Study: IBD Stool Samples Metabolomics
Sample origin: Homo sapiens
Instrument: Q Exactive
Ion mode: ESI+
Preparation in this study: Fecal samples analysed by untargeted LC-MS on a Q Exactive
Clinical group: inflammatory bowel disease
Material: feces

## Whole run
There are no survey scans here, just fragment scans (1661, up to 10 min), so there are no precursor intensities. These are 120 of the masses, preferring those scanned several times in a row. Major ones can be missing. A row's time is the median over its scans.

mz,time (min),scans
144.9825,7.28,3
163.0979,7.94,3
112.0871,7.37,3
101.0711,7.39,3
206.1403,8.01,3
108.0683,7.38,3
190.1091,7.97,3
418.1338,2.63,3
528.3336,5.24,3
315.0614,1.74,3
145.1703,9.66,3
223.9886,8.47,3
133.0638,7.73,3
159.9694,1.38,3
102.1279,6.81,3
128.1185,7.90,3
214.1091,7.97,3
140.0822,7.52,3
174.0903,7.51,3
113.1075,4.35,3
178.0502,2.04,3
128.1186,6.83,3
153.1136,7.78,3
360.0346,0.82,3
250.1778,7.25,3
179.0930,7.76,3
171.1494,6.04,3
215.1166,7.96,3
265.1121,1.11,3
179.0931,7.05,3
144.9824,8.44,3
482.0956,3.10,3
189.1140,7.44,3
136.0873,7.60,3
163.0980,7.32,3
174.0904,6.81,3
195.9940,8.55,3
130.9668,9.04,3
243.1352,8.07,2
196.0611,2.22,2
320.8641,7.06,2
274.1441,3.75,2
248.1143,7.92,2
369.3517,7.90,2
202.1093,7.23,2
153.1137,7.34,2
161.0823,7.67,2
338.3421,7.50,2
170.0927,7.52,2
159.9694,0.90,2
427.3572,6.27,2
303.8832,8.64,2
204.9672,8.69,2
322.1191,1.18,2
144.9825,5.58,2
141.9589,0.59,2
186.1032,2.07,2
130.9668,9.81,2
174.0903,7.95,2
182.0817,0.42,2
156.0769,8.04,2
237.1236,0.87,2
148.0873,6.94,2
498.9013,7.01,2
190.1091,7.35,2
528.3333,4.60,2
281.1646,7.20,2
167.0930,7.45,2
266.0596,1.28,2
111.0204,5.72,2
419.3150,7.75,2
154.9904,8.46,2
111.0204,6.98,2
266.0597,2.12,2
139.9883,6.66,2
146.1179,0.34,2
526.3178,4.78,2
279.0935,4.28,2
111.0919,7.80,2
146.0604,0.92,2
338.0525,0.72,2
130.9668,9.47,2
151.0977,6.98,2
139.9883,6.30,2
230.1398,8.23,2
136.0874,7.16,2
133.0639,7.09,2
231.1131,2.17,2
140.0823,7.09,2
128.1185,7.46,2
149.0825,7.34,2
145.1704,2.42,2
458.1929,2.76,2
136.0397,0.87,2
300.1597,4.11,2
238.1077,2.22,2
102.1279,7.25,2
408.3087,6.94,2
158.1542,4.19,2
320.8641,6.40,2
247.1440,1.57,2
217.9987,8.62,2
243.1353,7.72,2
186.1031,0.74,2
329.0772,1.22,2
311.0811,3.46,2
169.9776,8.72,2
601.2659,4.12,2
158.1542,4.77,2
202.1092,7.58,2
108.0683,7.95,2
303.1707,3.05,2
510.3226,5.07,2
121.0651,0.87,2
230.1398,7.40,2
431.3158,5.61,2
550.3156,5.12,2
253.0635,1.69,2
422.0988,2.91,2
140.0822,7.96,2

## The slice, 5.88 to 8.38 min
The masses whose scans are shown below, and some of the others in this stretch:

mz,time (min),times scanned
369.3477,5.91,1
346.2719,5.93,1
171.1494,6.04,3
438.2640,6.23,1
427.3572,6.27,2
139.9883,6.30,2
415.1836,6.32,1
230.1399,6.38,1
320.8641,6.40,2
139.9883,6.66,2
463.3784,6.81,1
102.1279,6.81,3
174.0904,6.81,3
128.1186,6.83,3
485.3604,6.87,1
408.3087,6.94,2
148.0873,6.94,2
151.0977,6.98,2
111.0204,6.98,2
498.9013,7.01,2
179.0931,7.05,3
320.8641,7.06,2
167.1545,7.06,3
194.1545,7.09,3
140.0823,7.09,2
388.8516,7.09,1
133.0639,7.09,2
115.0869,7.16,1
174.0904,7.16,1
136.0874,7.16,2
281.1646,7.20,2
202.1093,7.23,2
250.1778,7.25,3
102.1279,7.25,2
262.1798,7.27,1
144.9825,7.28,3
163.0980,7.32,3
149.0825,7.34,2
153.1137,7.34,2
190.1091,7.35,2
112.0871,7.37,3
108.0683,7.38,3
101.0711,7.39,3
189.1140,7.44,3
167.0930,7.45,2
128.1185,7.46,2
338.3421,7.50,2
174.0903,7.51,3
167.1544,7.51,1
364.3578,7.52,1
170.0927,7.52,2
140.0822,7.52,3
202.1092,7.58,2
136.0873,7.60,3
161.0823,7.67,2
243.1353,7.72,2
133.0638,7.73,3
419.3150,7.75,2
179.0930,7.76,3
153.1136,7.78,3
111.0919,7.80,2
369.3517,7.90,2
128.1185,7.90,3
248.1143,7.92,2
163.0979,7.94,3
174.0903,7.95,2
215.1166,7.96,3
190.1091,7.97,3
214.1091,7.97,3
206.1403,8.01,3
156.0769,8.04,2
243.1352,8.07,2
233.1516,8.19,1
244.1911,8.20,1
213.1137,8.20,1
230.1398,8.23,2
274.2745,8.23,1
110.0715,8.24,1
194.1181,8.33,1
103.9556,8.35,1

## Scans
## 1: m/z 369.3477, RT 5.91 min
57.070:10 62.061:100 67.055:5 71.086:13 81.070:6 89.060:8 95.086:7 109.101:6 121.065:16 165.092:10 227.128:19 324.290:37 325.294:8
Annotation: Best ion formula, uncertain: C22H45N2O2+. Confidence 0.58.
Annotated peaks:
- 324.290 C20H38NO2+ (loss of C2H7N)
- 165.092 C10H13O2+
- 121.065 C8H9O+
- 109.101 C8H13+
- 95.086 C7H11+
- 81.070 C6H9+
- 71.086 C5H11+
- 67.055 C5H7+
- 62.061 C2H8NO+
- 57.070 C4H9+

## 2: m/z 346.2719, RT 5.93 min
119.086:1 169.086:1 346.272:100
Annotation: Likely the lipid NAE 18:2 (C20H37NO2, [M+Na]+). Another ion of the same compound would help confirm this. Confidence 0.77.
Annotated peaks:
- 346.272 precursor
- 119.086 C9H11+

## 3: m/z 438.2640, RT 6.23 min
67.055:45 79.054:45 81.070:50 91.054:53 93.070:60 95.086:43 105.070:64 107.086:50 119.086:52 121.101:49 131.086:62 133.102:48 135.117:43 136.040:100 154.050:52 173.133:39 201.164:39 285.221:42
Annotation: A weak lead: FA 20:5 amide of 5-aminosalicylic acid, C27H35NO4, [M+H]+. Confidence 0.70.
Annotated peaks:
- 285.221 C20H29O+
- 201.164 C15H21+
- 173.133 C13H17+
- 154.050 C7H8NO3+
- 136.040 C7H6NO2+
- 135.117 C10H15+
- 133.102 C10H13+
- 131.086 C10H11+
- 121.101 C9H13+
- 119.086 C9H11+
- 107.086 C8H11+
- 105.070 C8H9+
- 95.086 C7H11+
- 93.070 C7H9+
- 91.054 C7H7+
- 81.070 C6H9+
- 79.054 C6H7+
- 67.055 C5H7+

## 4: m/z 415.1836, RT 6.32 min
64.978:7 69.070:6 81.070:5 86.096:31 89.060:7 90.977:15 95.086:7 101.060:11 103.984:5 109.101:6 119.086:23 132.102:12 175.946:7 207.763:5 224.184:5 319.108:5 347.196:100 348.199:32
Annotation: Small ions: 132.102 C6H14NO2+, 119.086 C9H11+, 109.101 C8H13+, 101.060 C5H9O2+, 95.086 C7H11+, 89.060 C4H9O2+, 86.096 C5H12N+, 81.070 C6H9+, 69.070 C5H9+. Possible markers: 86.096 (leucine or isoleucine immonium).

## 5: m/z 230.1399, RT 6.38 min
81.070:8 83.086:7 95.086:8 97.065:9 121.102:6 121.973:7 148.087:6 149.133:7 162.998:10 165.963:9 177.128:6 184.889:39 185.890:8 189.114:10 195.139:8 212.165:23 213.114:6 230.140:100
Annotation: Best ion formula, uncertain: C12H16N5+. The call may need more than this one scan.

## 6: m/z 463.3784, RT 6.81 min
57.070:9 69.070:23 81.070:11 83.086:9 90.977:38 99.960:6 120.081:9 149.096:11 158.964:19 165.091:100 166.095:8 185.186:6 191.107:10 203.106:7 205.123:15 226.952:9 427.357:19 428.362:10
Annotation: [M+H]+ of C29H50O4; a weak lead is Cc1c(C)c2c(c(C)c1O)CCC(C)(CCCC(C)CCCC(C)(O)CCCC(C)(C)O)O2 or something close to it. Confidence 0.52. Class: Prenol lipids.
Annotated peaks:
- 427.357 C29H47O2+ (loss of 2 H2O)
- 205.123 C13H17O2+
- 203.106 C13H15O2+
- 191.107 C12H15O2+
- 165.091 C10H13O2+
- 149.096 C10H13O+
- 83.086 C6H11+
- 81.070 C6H9+
- 69.070 C5H9+
- 57.070 C4H9+
Ranked candidates for C29H50O4 [M+H]+:
- Cc1c(C)c2c(c(C)c1O)CCC(C)(CCCC(C)CCCC(C)(O)CCCC(C)(C)O)O2 0.39
- Cc1c(C)c2c(c(C)c1O)CCC(C)(CCCC(C)CC(O)CC(C)CCCC(C)(C)O)O2 0.06
- something else 0.55

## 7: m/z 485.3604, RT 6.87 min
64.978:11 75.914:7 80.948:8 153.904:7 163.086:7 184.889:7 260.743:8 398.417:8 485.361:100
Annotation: Elutes with scan 6, and the two masses fit one molecule, C29H50O4, as [M+H]+ there and [M+Na]+ here. So this ion is probably C29H50NaO4+.

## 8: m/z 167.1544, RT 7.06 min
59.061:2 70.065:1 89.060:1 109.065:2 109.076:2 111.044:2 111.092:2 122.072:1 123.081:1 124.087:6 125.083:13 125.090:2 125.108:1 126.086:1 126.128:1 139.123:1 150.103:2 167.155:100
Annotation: Best ion formula, uncertain: C10H19N2+. The call may need more than this one scan.

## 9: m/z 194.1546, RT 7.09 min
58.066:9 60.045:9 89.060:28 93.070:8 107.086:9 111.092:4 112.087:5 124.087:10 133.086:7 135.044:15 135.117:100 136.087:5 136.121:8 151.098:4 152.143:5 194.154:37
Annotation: Best ion formula, uncertain: C12H20NO+. A better scan would help confirm this. Confidence 0.82.
Annotated peaks:
- 194.154 precursor
- 152.143 C10H18N+ (loss of C2H2O)
- 135.117 C10H15+ (loss of C2H5NO)
- 107.086 C8H11+ (loss of C4H9NO)
- 93.070 C7H9+
- 60.045 C2H6NO+
- 58.066 C3H8N+

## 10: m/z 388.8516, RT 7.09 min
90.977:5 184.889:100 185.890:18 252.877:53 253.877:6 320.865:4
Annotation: Likely inorganic or metal-containing ion. Confidence 0.80.

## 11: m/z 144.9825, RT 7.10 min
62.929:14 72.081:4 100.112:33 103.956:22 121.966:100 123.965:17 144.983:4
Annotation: Likely inorganic or metal-containing ion. Confidence 0.80.

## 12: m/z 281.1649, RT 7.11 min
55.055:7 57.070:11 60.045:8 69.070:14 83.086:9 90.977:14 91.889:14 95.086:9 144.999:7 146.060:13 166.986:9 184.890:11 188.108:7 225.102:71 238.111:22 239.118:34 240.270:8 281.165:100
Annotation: Best ion formula, uncertain: C18H21N2O+. Confidence 0.74.
Annotated peaks:
- 281.165 precursor
- 239.118 C15H15N2O+ (loss of C3H6)
- 238.111 C15H14N2O+•
- 225.102 C14H13N2O+ (loss of C4H8)
- 188.108 C12H14NO+ (loss of C6H7N)
- 146.060 C9H8NO+
- 95.086 C7H11+
- 83.086 C6H11+
- 69.070 C5H9+
- 60.045 C2H6NO+
- 57.070 C4H9+
- 55.055 C4H7+

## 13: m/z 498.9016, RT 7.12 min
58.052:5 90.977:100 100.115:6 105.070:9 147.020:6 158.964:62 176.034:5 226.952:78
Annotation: Likely salt cluster ion. Confidence 0.96.

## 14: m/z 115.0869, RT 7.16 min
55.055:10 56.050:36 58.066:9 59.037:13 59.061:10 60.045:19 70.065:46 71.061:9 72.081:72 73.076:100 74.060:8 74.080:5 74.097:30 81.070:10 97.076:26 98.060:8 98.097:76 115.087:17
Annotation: Likely formula C5H10N2O ([M+H]+, ion C5H11N2O+). Confidence 0.88.
Annotated peaks:
- 115.087 precursor
- 98.060 C5H8NO+ (loss of NH3)
- 97.076 C5H9N2+ (loss of H2O)
- 74.060 C3H8NO+ (loss of C2H3N)
- 73.076 C3H9N2+ (loss of C2H2O)
- 72.081 C4H10N+ (loss of HNCO)
- 71.061 C3H7N2+ (loss of C2H4O)
- 70.065 C4H8N+ (loss of CH3NO)
- 60.045 C2H6NO+ (loss of C3H5N)
- 59.061 C2H7N2+ (loss of C3H4O)
- 58.066 C3H8N+ (loss of C2H3NO)
- 56.050 C3H6N+ (loss of C2H5NO)
- 55.055 C4H7+ (loss of CH4N2O)

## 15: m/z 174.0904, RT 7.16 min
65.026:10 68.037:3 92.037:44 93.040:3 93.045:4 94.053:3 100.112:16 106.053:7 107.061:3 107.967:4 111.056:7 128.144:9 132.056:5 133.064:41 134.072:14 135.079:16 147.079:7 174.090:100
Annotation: Neutral losses: HCN to 147.079. Small ions: 134.072 C7H8N3+, 132.056 C7H6N3+, 107.061 C6H7N2+, 100.112 C6H14N+.

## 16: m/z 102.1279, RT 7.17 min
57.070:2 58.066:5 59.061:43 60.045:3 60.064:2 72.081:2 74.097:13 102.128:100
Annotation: Composition C6H16N+; not identified further.

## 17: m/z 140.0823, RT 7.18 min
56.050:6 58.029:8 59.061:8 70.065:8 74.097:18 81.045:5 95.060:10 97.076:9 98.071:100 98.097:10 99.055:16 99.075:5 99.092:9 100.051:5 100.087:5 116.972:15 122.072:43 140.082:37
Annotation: Likely formula C6H9N3O ([M+H]+, ion C6H10N3O+). Confidence 0.84.
Annotated peaks:
- 140.082 precursor
- 122.072 C6H8N3+ (loss of H2O)
- 100.051 C3H6N3O+ (loss of C3H4)
- 99.055 C4H7N2O+ (loss of C2H3N)
- 98.071 C4H8N3+ (loss of C2H2O)
- 97.076 C5H9N2+ (loss of HNCO)
- 95.060 C5H7N2+ (loss of CH3NO)
- 81.045 C4H5N2+ (loss of C2H5NO)
- 70.065 C4H8N+ (loss of C2H2N2O)
- 59.061 C2H7N2+ (loss of C4H3NO)
- 58.029 C2H4NO+ (loss of C4H6N2)
- 56.050 C3H6N+ (loss of C3H4N2O)

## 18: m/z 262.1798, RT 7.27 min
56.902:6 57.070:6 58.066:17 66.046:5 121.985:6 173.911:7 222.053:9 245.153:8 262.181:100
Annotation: Composition C16H24NO2+; not identified further. A better scan would help confirm this. Confidence 0.92.
Annotated peaks:
- 262.181 precursor
- 245.153 C16H21O2+ (loss of NH3)
- 58.066 C3H8N+
- 57.070 C4H9+
Ranked candidates for C16H25NO3 [M+H-H2O]+:
- Axomadol, COc1cccc(C2(O)CC(O)CCC2CN(C)C)c1 0.23
- something else 0.77

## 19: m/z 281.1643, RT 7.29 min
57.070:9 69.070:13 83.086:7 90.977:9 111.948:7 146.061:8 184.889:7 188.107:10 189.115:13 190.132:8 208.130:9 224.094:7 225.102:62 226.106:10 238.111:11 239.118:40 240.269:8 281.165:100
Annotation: Likely metal adduct ion. Confidence 0.52.

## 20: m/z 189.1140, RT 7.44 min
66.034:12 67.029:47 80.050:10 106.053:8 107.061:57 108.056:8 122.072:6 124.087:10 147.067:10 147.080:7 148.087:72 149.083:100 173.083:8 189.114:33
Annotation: Best ion formula, uncertain: C10H13N4+. Confidence 0.69.
Annotated peaks:
- 189.114 precursor
- 173.083 C9H9N4+ (loss of CH4)
- 149.083 C7H9N4+ (loss of C3H4)
- 148.087 C8H10N3+ (loss of C2H3N)
- 147.067 C7H7N4+ (loss of C3H6)
- 124.087 C6H10N3+ (loss of C4H3N)
- 122.072 C6H8N3+ (loss of C4H5N)
- 108.056 C5H6N3+ (loss of C5H7N)
- 107.061 C6H7N2+ (loss of C4H6N2)
- 80.050 C5H6N+
- 67.029 C3H3N2+
- 66.034 C4H4N+

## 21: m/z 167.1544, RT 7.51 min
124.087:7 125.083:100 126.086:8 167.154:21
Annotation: No confident match or formula.

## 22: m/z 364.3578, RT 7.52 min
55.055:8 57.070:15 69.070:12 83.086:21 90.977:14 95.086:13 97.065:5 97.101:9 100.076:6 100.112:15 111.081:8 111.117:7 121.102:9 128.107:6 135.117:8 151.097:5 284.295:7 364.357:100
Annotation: Best ion formula, uncertain: C24H46NO+. Confidence 0.84.
Annotated peaks:
- 364.357 precursor
- 284.295 C18H38NO+ (loss of C6H8)
- 135.117 C10H15+
- 128.107 C7H14NO+
- 121.102 C9H13+
- 111.117 C8H15+
- 111.081 C7H11O+
- 100.112 C6H14N+
- 100.076 C5H10NO+
- 97.101 C7H13+
- 97.065 C6H9O+
- 95.086 C7H11+
- 83.086 C6H11+
- 69.070 C5H9+
- 57.070 C4H9+
- 55.055 C4H7+

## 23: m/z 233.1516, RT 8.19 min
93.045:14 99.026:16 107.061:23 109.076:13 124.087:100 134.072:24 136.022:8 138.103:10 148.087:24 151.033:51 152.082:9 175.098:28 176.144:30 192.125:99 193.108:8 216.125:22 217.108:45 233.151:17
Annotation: Neutral losses: NH3 to 216.125. Small ions: 148.087 C8H10N3+, 134.072 C7H8N3+, 124.087 C6H10N3+.

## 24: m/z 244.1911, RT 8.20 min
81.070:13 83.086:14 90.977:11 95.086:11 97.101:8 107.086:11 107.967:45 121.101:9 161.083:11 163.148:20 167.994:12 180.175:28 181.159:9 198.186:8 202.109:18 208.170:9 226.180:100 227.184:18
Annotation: Likely formula C13H25NO3 ([M+H]+, ion C13H26NO3+). Confidence 0.78.
Annotated peaks:
- 226.180 C13H24NO2+ (loss of H2O)
- 208.170 C13H22NO+ (loss of 2 H2O)
- 198.186 C12H24NO+ (loss of CH2O2)
- 181.159 C12H21O+ (loss of CH5NO2)
- 180.175 C12H22N+ (loss of CH2O2 + H2O)
- 163.148 C12H19+
- 121.101 C9H13+
- 107.086 C8H11+
- 97.101 C7H13+
- 95.086 C7H11+
- 83.086 C6H11+
- 81.070 C6H9+
Ranked candidates for C13H25NO3 [M+H]+:
- CN(C)C(=O)CCCCCCCCCC(=O)O (in silico) 0.09
- N-Undecanoylglycine, CCCCCCCCCCC(=O)NCC(=O)O 0.04
- 12-formamidododecanoic acid, O=CNCCCCCCCCCCCC(=O)O 0.04
- 12-(methylamino)-12-oxododecanoic acid, CNC(=O)CCCCCCCCCCC(=O)O 0.03
- something else 0.80

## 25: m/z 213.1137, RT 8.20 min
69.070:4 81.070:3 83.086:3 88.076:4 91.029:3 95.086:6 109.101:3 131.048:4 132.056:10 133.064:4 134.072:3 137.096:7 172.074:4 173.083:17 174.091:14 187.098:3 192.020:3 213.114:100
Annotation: Best ion formula, uncertain: C12H13N4+. Another ion of the same compound would help confirm this. Confidence 0.73.
Annotated peaks:
- 213.114 precursor
- 187.098 C10H11N4+ (loss of C2H2)
- 174.091 C9H10N4+•
- 173.083 C9H9N4+ (loss of C3H4)
- 172.074 C9H8N4+•
- 134.072 C7H8N3+ (loss of C5H5N)
- 133.064 C7H7N3+•
- 132.056 C7H6N3+ (loss of C5H7N)
- 131.048 C7H5N3+•
- 91.029 C5H3N2+
- 81.070 C6H9+
- 69.070 C5H9+

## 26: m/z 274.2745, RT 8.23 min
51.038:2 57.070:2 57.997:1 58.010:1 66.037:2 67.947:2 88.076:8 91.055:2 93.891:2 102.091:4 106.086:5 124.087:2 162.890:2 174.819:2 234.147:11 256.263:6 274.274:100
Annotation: Composition C16H36NO2+; not identified further.

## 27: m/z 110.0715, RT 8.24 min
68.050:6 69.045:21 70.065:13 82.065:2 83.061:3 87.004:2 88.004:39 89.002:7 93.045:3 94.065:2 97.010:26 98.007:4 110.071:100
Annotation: Composition C5H8N3+; not identified further.

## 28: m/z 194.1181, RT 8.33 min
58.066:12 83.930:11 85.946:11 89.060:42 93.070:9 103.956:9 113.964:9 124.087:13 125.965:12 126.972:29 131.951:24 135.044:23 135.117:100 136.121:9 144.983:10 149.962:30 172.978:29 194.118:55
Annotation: Best ion formula, uncertain: C11H16NO2+. A better scan would help confirm this. Confidence 0.78.
Annotated peaks:
- 194.118 precursor
- 135.117 C10H15+ (loss of CHNO2)
- 135.044 C8H7O2+ (loss of C3H9N)
- 93.070 C7H9+
- 58.066 C3H8N+
Ranked candidates:
- (3-carboxyphenyl)methyl-trimethylazanium, C[N+](C)(C)Cc1cccc(C(=O)O)c1 as [M]+ 0.24
- (4-carboxyphenyl)methyl-trimethylazanium, C[N+](C)(C)Cc1ccc(C(=O)O)cc1 as [M]+ 0.13
- 1,3-Benzodioxolylbutanamine, CCC(N)Cc1ccc2c(c1)OCO2 as [M+H]+ 0.05
- something else 0.58

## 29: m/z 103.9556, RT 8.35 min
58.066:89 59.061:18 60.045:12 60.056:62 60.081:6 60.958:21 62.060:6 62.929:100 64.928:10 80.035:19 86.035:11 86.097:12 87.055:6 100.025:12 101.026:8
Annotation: Unassigned.

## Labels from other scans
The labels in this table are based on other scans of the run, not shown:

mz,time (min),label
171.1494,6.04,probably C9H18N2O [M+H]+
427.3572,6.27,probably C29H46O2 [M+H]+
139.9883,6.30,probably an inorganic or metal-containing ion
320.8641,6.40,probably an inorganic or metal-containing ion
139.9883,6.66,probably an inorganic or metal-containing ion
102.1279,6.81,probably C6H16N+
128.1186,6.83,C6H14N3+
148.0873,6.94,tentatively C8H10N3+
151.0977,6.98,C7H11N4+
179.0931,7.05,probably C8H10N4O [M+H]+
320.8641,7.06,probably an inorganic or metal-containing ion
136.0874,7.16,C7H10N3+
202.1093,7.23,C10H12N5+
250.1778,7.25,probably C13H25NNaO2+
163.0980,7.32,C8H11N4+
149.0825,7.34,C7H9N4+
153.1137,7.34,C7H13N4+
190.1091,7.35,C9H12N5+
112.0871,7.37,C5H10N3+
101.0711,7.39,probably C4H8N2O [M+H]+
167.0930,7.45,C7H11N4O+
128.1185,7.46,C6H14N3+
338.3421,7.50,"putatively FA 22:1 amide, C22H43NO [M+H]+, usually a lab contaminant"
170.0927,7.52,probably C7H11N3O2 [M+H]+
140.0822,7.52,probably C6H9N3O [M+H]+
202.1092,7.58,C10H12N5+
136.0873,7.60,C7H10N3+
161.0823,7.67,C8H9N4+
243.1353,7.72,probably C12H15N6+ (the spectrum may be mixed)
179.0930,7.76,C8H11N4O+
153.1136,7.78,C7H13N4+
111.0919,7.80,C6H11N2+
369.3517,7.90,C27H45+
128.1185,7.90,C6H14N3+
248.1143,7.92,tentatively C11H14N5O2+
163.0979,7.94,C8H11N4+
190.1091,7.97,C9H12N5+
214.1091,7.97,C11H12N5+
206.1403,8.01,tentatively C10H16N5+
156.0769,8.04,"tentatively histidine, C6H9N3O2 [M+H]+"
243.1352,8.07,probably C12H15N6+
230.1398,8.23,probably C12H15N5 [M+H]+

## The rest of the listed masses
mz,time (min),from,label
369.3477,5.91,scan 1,tentatively C22H45N2O2+
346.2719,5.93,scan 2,"likely NAE 18:2, C20H37NO2 [M+Na]+"
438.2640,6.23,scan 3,"tentatively FA 20:5 amide of 5-aminosalicylic acid, C27H35NO4 [M+H]+"
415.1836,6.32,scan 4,unassigned
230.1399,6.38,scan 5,tentatively C12H16N5+
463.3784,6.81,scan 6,"tentatively Cc1c(C)c2c(c(C)c1O)CCC(C)(CCCC(C)CCCC(C)(O)CCCC(C)(C)O)O2 or an isomer, C29H50O4 [M+H]+"
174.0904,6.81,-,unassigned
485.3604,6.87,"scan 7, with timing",probably [M+Na]+ of the molecule that gives 463.3784 (C29H50O4)
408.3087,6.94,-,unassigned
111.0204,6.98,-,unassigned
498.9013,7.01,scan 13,probably a salt cluster ion
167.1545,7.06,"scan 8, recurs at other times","tentatively C10H19N2+ (perhaps background, or a peak's tail)"
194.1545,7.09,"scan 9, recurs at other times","tentatively C12H20NO+ (perhaps background, or a peak's tail)"
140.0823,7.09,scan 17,probably C6H9N3O [M+H]+
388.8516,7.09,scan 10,probably an inorganic or metal-containing ion
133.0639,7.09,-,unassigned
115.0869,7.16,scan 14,probably C5H10N2O [M+H]+
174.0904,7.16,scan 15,unassigned
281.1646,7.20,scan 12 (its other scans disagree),tentatively C18H21N2O+
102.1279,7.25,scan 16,probably C6H16N+
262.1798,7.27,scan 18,probably C16H24NO2+
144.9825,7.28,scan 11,probably an inorganic or metal-containing ion
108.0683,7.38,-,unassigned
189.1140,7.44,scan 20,tentatively C10H13N4+
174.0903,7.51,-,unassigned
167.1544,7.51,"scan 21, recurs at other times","unassigned (perhaps background, or a peak's tail)"
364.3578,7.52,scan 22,tentatively C24H46NO+
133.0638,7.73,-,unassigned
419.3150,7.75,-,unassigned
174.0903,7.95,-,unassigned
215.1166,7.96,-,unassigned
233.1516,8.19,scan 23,unassigned
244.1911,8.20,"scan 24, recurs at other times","probably C13H25NO3 [M+H]+ (perhaps background, or a peak's tail)"
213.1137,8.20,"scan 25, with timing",probably [M+H-NH3]+ of the molecule that gives 230.1398 (C12H15N5)
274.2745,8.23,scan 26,probably C16H36NO2+
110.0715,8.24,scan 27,probably C5H8N3+
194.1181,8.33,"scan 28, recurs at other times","tentatively C11H16NO2+ (perhaps background, or a peak's tail)"
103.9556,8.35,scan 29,unassigned

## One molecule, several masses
- At 6.81 min, 2 masses probably come from one molecule, tentatively Cc1c(C)c2c(c(C)c1O)CCC(C)(CCCC(C)CCCC(C)(O)CCCC(C)(C)O)O2 or an isomer (C29H50O4): 463.3784 [M+H]+ and 485.3604 [M+Na]+.
- At 8.23 min, 2 masses probably come from one molecule, C12H15N5: 230.1398 [M+H]+ and 213.1137 [M+H-NH3]+.